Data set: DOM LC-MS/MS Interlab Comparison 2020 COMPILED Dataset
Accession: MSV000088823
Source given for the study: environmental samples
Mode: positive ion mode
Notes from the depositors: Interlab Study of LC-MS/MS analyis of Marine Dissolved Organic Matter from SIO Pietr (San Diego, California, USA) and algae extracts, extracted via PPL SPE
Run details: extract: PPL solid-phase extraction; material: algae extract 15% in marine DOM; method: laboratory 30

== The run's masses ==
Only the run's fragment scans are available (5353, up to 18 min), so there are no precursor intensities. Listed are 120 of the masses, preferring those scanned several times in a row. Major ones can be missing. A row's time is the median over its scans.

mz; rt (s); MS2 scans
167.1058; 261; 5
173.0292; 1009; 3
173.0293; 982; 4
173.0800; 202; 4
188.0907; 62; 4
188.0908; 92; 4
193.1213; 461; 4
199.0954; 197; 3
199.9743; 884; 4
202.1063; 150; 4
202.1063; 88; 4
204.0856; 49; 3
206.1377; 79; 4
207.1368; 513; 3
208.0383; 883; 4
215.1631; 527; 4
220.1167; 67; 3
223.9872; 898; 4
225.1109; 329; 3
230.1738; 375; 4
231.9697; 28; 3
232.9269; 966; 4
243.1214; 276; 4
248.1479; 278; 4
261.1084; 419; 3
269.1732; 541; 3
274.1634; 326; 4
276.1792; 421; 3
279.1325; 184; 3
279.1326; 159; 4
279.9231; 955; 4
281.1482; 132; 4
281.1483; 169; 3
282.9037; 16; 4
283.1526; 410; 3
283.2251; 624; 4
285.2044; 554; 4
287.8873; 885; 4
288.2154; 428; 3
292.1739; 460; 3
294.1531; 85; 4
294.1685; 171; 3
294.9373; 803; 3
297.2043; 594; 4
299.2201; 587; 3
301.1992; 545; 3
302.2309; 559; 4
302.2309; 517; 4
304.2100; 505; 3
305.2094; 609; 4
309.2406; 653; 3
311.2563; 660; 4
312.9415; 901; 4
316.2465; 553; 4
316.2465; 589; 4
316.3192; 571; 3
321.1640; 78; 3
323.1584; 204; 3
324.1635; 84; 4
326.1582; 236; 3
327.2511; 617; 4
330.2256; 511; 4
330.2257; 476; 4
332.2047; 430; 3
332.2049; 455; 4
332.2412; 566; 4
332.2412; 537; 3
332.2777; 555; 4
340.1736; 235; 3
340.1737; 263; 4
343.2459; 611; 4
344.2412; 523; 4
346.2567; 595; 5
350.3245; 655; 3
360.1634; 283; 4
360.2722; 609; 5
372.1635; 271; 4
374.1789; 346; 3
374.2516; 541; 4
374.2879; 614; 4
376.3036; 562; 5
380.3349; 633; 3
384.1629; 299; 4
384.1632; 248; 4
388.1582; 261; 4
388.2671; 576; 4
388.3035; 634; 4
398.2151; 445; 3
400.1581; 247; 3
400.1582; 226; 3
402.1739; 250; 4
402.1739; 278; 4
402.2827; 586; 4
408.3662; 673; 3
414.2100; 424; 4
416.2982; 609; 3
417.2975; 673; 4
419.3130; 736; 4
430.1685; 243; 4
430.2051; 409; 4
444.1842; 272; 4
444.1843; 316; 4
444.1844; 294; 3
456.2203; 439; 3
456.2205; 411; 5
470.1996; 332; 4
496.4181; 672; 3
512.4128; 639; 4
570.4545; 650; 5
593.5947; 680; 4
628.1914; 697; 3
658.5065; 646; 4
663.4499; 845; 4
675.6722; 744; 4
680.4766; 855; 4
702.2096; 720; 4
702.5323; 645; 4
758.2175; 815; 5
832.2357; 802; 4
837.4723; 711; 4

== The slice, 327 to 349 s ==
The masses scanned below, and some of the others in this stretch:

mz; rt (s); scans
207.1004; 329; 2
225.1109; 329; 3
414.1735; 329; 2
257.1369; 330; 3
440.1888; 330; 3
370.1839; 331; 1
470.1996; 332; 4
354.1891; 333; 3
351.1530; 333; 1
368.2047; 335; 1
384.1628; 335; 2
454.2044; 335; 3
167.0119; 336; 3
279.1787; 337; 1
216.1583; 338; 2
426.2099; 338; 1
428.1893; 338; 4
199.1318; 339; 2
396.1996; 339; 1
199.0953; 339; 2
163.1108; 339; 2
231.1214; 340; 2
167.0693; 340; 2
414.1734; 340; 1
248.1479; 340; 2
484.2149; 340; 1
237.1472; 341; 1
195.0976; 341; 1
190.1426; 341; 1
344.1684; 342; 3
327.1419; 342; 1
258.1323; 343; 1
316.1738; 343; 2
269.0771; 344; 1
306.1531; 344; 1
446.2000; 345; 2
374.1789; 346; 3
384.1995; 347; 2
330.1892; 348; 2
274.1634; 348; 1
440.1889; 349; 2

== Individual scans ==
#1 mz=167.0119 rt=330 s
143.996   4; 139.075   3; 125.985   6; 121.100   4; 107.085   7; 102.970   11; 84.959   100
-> Likely calcium adduct ion: CaC5H7N2O2+.

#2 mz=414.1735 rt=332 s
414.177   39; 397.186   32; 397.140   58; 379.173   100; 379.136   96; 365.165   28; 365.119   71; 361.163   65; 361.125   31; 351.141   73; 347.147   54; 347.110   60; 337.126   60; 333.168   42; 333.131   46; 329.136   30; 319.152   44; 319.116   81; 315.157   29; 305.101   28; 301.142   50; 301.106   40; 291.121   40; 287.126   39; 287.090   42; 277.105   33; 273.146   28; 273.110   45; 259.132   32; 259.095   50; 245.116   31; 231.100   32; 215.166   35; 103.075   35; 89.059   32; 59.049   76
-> Composition C19H28NO9+; not identified further.
Peaks:
414.177 = C19H28NO9+ (precursor)
379.136 = C19H23O8+
351.141 = C18H23O7+
347.110 = C18H19O7+
337.126 = C17H21O7+
333.131 = C18H21O6+
319.152 = C18H23O5+
319.116 = C17H19O6+
305.101 = C16H17O6+
301.142 = C18H21O4+
301.106 = C17H17O5+
291.121 = C16H19O5+
287.126 = C17H19O4+
287.090 = C16H15O5+
277.105 = C15H17O5+
273.146 = C17H21O3+
273.110 = C16H17O4+
259.132 = C16H19O3+
245.116 = C15H17O3+
231.100 = C14H15O3+
215.166 = C15H21N+•
103.075 = C5H11O2+
89.059 = C4H9O2+
59.049 = C3H7O+

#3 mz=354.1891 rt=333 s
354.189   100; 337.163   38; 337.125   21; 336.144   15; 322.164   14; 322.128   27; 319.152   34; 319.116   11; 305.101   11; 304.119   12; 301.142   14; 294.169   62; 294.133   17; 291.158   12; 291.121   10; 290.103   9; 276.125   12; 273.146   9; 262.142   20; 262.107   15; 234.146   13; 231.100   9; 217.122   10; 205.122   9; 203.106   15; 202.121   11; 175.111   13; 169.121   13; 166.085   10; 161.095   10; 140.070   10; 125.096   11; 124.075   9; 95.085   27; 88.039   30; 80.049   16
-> Ion C18H28NO6+, likely [M+H]+ of C18H27NO6; structure open.
Peaks:
354.189 = C18H28NO6+ (precursor)
337.163 = C18H25O6+
319.152 = C18H23O5+
301.142 = C18H21O4+
294.169 = C16H24NO4+
291.158 = C17H23O4+
291.121 = C16H19O5+
273.146 = C17H21O3+
262.142 = C15H20NO3+
217.122 = C14H17O2+
205.122 = C13H17O2+
203.106 = C13H15O2+
202.121 = C13H16NO+
175.111 = C12H15O+
169.121 = C10H17O2+
166.085 = C9H12NO2+
161.095 = C11H13O+
140.070 = C7H10NO2+
125.096 = C8H13O+
124.075 = C7H10NO+
95.085 = C7H11+
88.039 = C3H6NO2+
80.049 = C5H6N+

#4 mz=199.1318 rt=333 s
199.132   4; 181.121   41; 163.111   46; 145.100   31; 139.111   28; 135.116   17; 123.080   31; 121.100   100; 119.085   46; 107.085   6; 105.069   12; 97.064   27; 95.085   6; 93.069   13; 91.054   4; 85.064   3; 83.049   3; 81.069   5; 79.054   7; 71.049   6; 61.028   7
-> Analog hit: a known compound | CC(C)(O)C1CC=C(CCO)C(O)C1 | [M+H-H2O]+ | delta +15.9949 | +O. That gives C11H19O3+. The scaffold is a hypothesis.
Peaks:
199.132 = C11H19O3+ (precursor)
181.121 = C11H17O2+
163.111 = C11H15O+
139.111 = C9H15O+
135.116 = C10H15+
123.080 = C8H11O+
121.100 = C9H13+
119.085 = C9H11+
107.085 = C8H11+
105.069 = C8H9+
97.064 = C6H9O+
95.085 = C7H11+
93.069 = C7H9+
91.054 = C7H7+
85.064 = C5H9O+
83.049 = C5H7O+
81.069 = C6H9+
79.054 = C6H7+
71.049 = C4H7O+
61.028 = C2H5O2+

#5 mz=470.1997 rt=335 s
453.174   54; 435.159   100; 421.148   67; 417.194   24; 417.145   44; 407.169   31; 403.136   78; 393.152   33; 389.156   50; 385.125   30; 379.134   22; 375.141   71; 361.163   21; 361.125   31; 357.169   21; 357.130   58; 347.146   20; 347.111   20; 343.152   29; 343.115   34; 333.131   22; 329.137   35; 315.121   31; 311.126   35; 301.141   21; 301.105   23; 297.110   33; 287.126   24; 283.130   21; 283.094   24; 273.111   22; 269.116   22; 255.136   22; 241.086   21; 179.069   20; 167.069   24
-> Ion C22H32NO10+, likely [M+NH4]+ of C22H28O10; structure open.
Peaks:
453.174 = C22H29O10+
421.148 = C21H25O9+
407.169 = C21H27O8+
403.136 = C21H23O8+
393.152 = C20H25O8+
389.156 = C21H25O7+
385.125 = C21H21O7+
375.141 = C20H23O7+
361.163 = C20H25O6+
357.130 = C20H21O6+
347.146 = C19H23O6+
343.152 = C20H23O5+
343.115 = C19H19O6+
333.131 = C18H21O6+
329.137 = C19H21O5+
311.126 = C19H19O4+
287.126 = C17H19O4+
273.111 = C16H17O4+
255.136 = C17H19O2+
179.069 = C10H11O3+
167.069 = C9H11O3+

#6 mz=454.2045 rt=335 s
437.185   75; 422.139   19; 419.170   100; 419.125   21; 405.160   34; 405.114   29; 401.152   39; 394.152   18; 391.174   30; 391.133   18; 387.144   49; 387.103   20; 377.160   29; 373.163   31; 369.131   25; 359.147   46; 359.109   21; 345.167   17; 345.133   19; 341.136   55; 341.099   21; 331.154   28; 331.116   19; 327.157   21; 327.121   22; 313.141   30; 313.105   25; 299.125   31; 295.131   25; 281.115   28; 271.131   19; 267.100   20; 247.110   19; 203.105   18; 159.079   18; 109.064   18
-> Ion C22H32NO9+, likely [M+NH4]+ of C22H28O9; structure open.

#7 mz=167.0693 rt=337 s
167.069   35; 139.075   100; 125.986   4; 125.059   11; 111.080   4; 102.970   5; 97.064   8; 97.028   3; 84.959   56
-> Best ion formula, uncertain: C9H11O3+.
Ranked candidates for C9H10O3 [M+H]+:
0.20 3,5-Dimethoxybenzaldehyde, COc1cc(C=O)cc(OC)c1
0.80 something else
Peaks:
167.069 = C9H11O3+ (precursor)
139.075 = C8H11O2+
125.059 = C7H9O2+
111.080 = C7H11O+
97.064 = C6H9O+

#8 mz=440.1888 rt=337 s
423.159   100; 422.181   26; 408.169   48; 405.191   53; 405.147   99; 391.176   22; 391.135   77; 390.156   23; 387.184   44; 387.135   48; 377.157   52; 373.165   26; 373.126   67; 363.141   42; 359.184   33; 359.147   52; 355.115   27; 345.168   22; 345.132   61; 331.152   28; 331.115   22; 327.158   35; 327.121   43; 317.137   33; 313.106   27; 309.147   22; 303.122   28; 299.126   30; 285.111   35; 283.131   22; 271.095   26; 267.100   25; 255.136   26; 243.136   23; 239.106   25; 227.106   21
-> Ion C21H30NO9+, likely [M+NH4]+ of C21H26O9; structure open.
Peaks:
377.157 = C20H25O7+
373.126 = C20H21O7+
363.141 = C19H23O7+
359.147 = C20H23O6+
355.115 = C20H19O6+
345.168 = C20H25O5+
345.132 = C19H21O6+
331.152 = C19H23O5+
331.115 = C18H19O6+
327.158 = C20H23O4+
327.121 = C19H19O5+
317.137 = C18H21O5+
313.106 = C18H17O5+
309.147 = C20H21O3+
303.122 = C17H19O5+
299.126 = C18H19O4+
283.131 = C18H19O3+
255.136 = C17H19O2+
243.136 = C16H19O2+
239.106 = C16H15O2+
227.106 = C15H15O2+

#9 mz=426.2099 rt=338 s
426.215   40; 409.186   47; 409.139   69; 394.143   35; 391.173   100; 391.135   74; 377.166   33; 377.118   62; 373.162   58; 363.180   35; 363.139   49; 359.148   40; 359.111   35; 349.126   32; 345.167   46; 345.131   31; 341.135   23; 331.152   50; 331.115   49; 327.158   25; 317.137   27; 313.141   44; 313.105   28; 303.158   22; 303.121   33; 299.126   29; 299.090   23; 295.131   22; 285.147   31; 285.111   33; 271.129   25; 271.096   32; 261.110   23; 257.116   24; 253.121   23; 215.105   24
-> Composition C21H32NO8+; not identified further. Another ion of the same compound would help confirm this.

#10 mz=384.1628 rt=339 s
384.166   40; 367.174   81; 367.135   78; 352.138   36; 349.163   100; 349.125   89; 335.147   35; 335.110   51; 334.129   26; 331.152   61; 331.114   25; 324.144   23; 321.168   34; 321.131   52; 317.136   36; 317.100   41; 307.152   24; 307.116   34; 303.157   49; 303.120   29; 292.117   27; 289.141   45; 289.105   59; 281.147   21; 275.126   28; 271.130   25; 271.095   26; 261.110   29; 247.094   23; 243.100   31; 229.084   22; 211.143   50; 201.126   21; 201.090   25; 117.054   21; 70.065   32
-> Composition C18H26NO8+; not identified further.
Peaks:
384.166 = C18H26NO8+ (precursor)
352.138 = C17H22NO7+
349.125 = C18H21O7+
335.110 = C17H19O7+
321.131 = C17H21O6+
317.100 = C17H17O6+
307.152 = C17H23O5+
307.116 = C16H19O6+
303.120 = C17H19O5+
292.117 = C15H18NO5+
289.141 = C17H21O4+
289.105 = C16H17O5+
275.126 = C16H19O4+
271.095 = C16H15O4+
261.110 = C15H17O4+
247.094 = C14H15O4+
243.100 = C15H15O3+
201.126 = C14H17O+
201.090 = C13H13O2+
117.054 = C5H9O3+

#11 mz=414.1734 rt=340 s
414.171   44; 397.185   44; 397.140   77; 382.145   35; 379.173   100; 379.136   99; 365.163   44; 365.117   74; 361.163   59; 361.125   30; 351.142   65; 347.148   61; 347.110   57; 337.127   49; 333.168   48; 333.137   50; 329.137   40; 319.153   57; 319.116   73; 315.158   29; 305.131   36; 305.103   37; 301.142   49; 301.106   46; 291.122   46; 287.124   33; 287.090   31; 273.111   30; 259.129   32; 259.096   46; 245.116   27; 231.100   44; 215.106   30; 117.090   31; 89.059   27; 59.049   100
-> Best ion formula, uncertain: C19H28NO9+.
Peaks:
414.171 = C19H28NO9+ (precursor)
379.136 = C19H23O8+
361.125 = C19H21O7+
351.142 = C18H23O7+
347.110 = C18H19O7+
337.127 = C17H21O7+
319.153 = C18H23O5+
319.116 = C17H19O6+
301.142 = C18H21O4+
301.106 = C17H17O5+
291.122 = C16H19O5+
287.090 = C16H15O5+
273.111 = C16H17O4+
245.116 = C15H17O3+
231.100 = C14H15O3+
215.106 = C14H15O2+
117.090 = C6H13O2+
89.059 = C4H9O2+
59.049 = C3H7O+

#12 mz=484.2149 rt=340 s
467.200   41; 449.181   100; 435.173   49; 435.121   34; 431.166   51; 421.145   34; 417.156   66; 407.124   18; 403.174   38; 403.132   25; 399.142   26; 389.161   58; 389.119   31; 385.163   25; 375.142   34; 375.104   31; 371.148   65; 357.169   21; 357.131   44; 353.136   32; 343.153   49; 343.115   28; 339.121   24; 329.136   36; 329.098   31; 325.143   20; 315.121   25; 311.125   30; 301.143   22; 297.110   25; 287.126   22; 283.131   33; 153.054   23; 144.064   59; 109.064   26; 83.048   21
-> Composition C23H34NO10+; not identified further.

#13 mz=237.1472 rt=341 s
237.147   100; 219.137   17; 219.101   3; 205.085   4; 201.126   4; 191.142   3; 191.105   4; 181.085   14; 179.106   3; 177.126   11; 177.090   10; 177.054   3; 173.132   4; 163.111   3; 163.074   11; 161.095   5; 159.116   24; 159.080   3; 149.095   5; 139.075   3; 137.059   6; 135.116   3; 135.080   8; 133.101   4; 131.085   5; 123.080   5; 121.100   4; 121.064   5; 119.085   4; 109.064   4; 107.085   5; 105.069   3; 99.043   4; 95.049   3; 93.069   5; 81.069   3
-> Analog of Zerumbone epoxide (CC1=CCCC2(C)OC2CC(C)(C)C=CC1=O); mass difference +1.9793, +O -CH2. That gives C14H20O3 ([M+H]+). The link is tentative.
Peaks:
237.147 = C14H21O3+ (precursor)
219.137 = C14H19O2+
201.126 = C14H17O+
191.142 = C13H19O+
191.105 = C12H15O2+
181.085 = C10H13O3+
179.106 = C11H15O2+
177.126 = C12H17O+
177.090 = C11H13O2+
173.132 = C13H17+
163.111 = C11H15O+
163.074 = C10H11O2+
161.095 = C11H13O+
159.116 = C12H15+
159.080 = C11H11O+
149.095 = C10H13O+
139.075 = C8H11O2+
137.059 = C8H9O2+
135.116 = C10H15+
135.080 = C9H11O+
133.101 = C10H13+
131.085 = C10H11+
123.080 = C8H11O+
121.100 = C9H13+
121.064 = C8H9O+
119.085 = C9H11+
109.064 = C7H9O+
107.085 = C8H11+
105.069 = C8H9+

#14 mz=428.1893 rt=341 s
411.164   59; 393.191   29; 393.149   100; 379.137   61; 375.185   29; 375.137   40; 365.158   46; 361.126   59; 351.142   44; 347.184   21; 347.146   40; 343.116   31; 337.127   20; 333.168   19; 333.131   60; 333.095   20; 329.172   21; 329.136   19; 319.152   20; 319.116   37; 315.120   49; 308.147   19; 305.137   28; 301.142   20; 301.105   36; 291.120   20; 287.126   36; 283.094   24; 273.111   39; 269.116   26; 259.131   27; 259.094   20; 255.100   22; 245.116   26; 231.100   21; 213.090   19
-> Ion C20H30NO9+, likely [M+NH4]+ of C20H26O9; structure open.
Peaks:
411.164 = C20H27O9+
379.137 = C19H23O8+
365.158 = C19H25O7+
361.126 = C19H21O7+
351.142 = C18H23O7+
347.146 = C19H23O6+
343.116 = C19H19O6+
337.127 = C17H21O7+
333.168 = C19H25O5+
333.131 = C18H21O6+
333.095 = C17H17O7+
329.136 = C19H21O5+
319.152 = C18H23O5+
319.116 = C17H19O6+
315.120 = C18H19O5+
308.147 = C16H22NO5+
305.137 = C17H21O5+
301.142 = C18H21O4+
301.105 = C17H17O5+
287.126 = C17H19O4+
283.094 = C17H15O4+
269.116 = C17H17O3+
259.131 = C16H19O3+
245.116 = C15H17O3+
231.100 = C14H15O3+
213.090 = C14H13O2+

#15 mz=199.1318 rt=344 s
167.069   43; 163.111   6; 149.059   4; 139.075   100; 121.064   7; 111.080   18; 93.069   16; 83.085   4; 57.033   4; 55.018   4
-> Ion C11H19O3+, likely [M+H]+ of C11H18O3; structure open.
Peaks:
163.111 = C11H15O+
139.075 = C8H11O2+
121.064 = C8H9O+
111.080 = C7H11O+
93.069 = C7H9+
57.033 = C3H5O+

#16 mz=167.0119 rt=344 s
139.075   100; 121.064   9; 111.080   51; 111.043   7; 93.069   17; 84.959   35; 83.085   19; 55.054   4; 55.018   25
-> Reads as inorganic or metal-containing ion. This scan alone may not settle the call.

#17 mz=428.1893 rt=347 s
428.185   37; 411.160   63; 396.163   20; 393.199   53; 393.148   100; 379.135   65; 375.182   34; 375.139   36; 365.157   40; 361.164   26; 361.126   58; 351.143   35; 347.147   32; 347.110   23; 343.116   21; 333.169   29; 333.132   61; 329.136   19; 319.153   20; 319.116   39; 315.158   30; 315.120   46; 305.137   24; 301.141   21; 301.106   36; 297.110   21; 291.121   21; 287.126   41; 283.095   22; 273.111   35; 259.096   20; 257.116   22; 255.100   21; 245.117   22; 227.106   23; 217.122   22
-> Composition C20H30NO9+; not identified further.
Peaks:
428.185 = C20H30NO9+ (precursor)
396.163 = C19H26NO8+
365.157 = C19H25O7+
361.126 = C19H21O7+
351.143 = C18H23O7+
347.147 = C19H23O6+
347.110 = C18H19O7+
343.116 = C19H19O6+
333.169 = C19H25O5+
333.132 = C18H21O6+
329.136 = C19H21O5+
319.153 = C18H23O5+
319.116 = C17H19O6+
315.158 = C19H23O4+
315.120 = C18H19O5+
305.137 = C17H21O5+
301.141 = C18H21O4+
301.106 = C17H17O5+
297.110 = C18H17O4+
291.121 = C16H19O5+
287.126 = C17H19O4+
283.095 = C17H15O4+
245.117 = C15H17O3+
227.106 = C15H15O2+
217.122 = C14H17O2+

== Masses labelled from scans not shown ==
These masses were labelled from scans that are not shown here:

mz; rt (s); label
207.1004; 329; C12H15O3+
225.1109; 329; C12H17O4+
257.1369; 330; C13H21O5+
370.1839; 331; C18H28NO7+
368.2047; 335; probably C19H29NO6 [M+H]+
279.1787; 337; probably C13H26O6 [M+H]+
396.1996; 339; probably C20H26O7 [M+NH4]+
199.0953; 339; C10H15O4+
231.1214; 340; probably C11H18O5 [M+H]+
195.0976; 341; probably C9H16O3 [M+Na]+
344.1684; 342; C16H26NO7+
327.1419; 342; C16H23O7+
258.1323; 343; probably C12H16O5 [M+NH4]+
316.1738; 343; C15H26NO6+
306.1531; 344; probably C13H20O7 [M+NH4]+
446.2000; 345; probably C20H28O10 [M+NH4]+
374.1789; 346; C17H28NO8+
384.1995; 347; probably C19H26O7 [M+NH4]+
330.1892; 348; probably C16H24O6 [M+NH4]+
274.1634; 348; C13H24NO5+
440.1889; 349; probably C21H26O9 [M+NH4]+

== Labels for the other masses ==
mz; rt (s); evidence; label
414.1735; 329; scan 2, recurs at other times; C19H28NO9+ (perhaps background, or a peak's tail)
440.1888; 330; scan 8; probably C21H26O9 [M+NH4]+
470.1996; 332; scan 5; probably C22H28O10 [M+NH4]+
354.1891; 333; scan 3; probably C18H27NO6 [M+H]+
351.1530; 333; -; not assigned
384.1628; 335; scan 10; C18H26NO8+
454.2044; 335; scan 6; probably C22H28O9 [M+NH4]+
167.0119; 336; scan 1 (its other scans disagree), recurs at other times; probably a calcium adduct ion (perhaps background, or a peak's tail)
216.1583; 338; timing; probably [M+NH4]+ of the molecule that gives 199.1318 (C11H18O3)
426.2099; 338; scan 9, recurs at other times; probably C21H32NO8+ (perhaps background, or a peak's tail)
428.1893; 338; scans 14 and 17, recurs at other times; probably C20H26O9 [M+NH4]+ (perhaps background, or a peak's tail)
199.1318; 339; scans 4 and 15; probably C11H18O3 [M+H]+
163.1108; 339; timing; probably [M+H-2H2O]+ of the molecule that gives 199.1318 (C11H18O3)
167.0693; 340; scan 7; tentatively C9H11O3+
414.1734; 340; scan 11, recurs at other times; tentatively C19H28NO9+ (perhaps background, or a peak's tail)
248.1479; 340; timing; probably [M+NH4]+ of the molecule that gives 231.1214 (C11H18O5)
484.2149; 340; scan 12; probably C23H34NO10+
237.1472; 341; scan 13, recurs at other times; probably C14H20O3 [M+H]+ (perhaps background, or a peak's tail)
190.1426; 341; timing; probably [M+NH4]+ of the molecule that gives 195.0976 (C9H16O3)
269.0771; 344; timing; probably [M+K]+ of the molecule that gives 231.1214 (C11H18O5)

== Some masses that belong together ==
- At 339 s, 3 masses probably come from one molecule, C11H18O3: 199.1318 [M+H]+, 216.1583 [M+NH4]+ and 163.1108 [M+H-2H2O]+.
- At 340 s, 3 masses probably come from one molecule, C11H18O5: 231.1214 [M+H]+, 248.1479 [M+NH4]+ and 269.0771 [M+K]+.
- At 341 s, 2 masses probably come from one molecule, C9H16O3: 195.0976 [M+Na]+ and 190.1426 [M+NH4]+.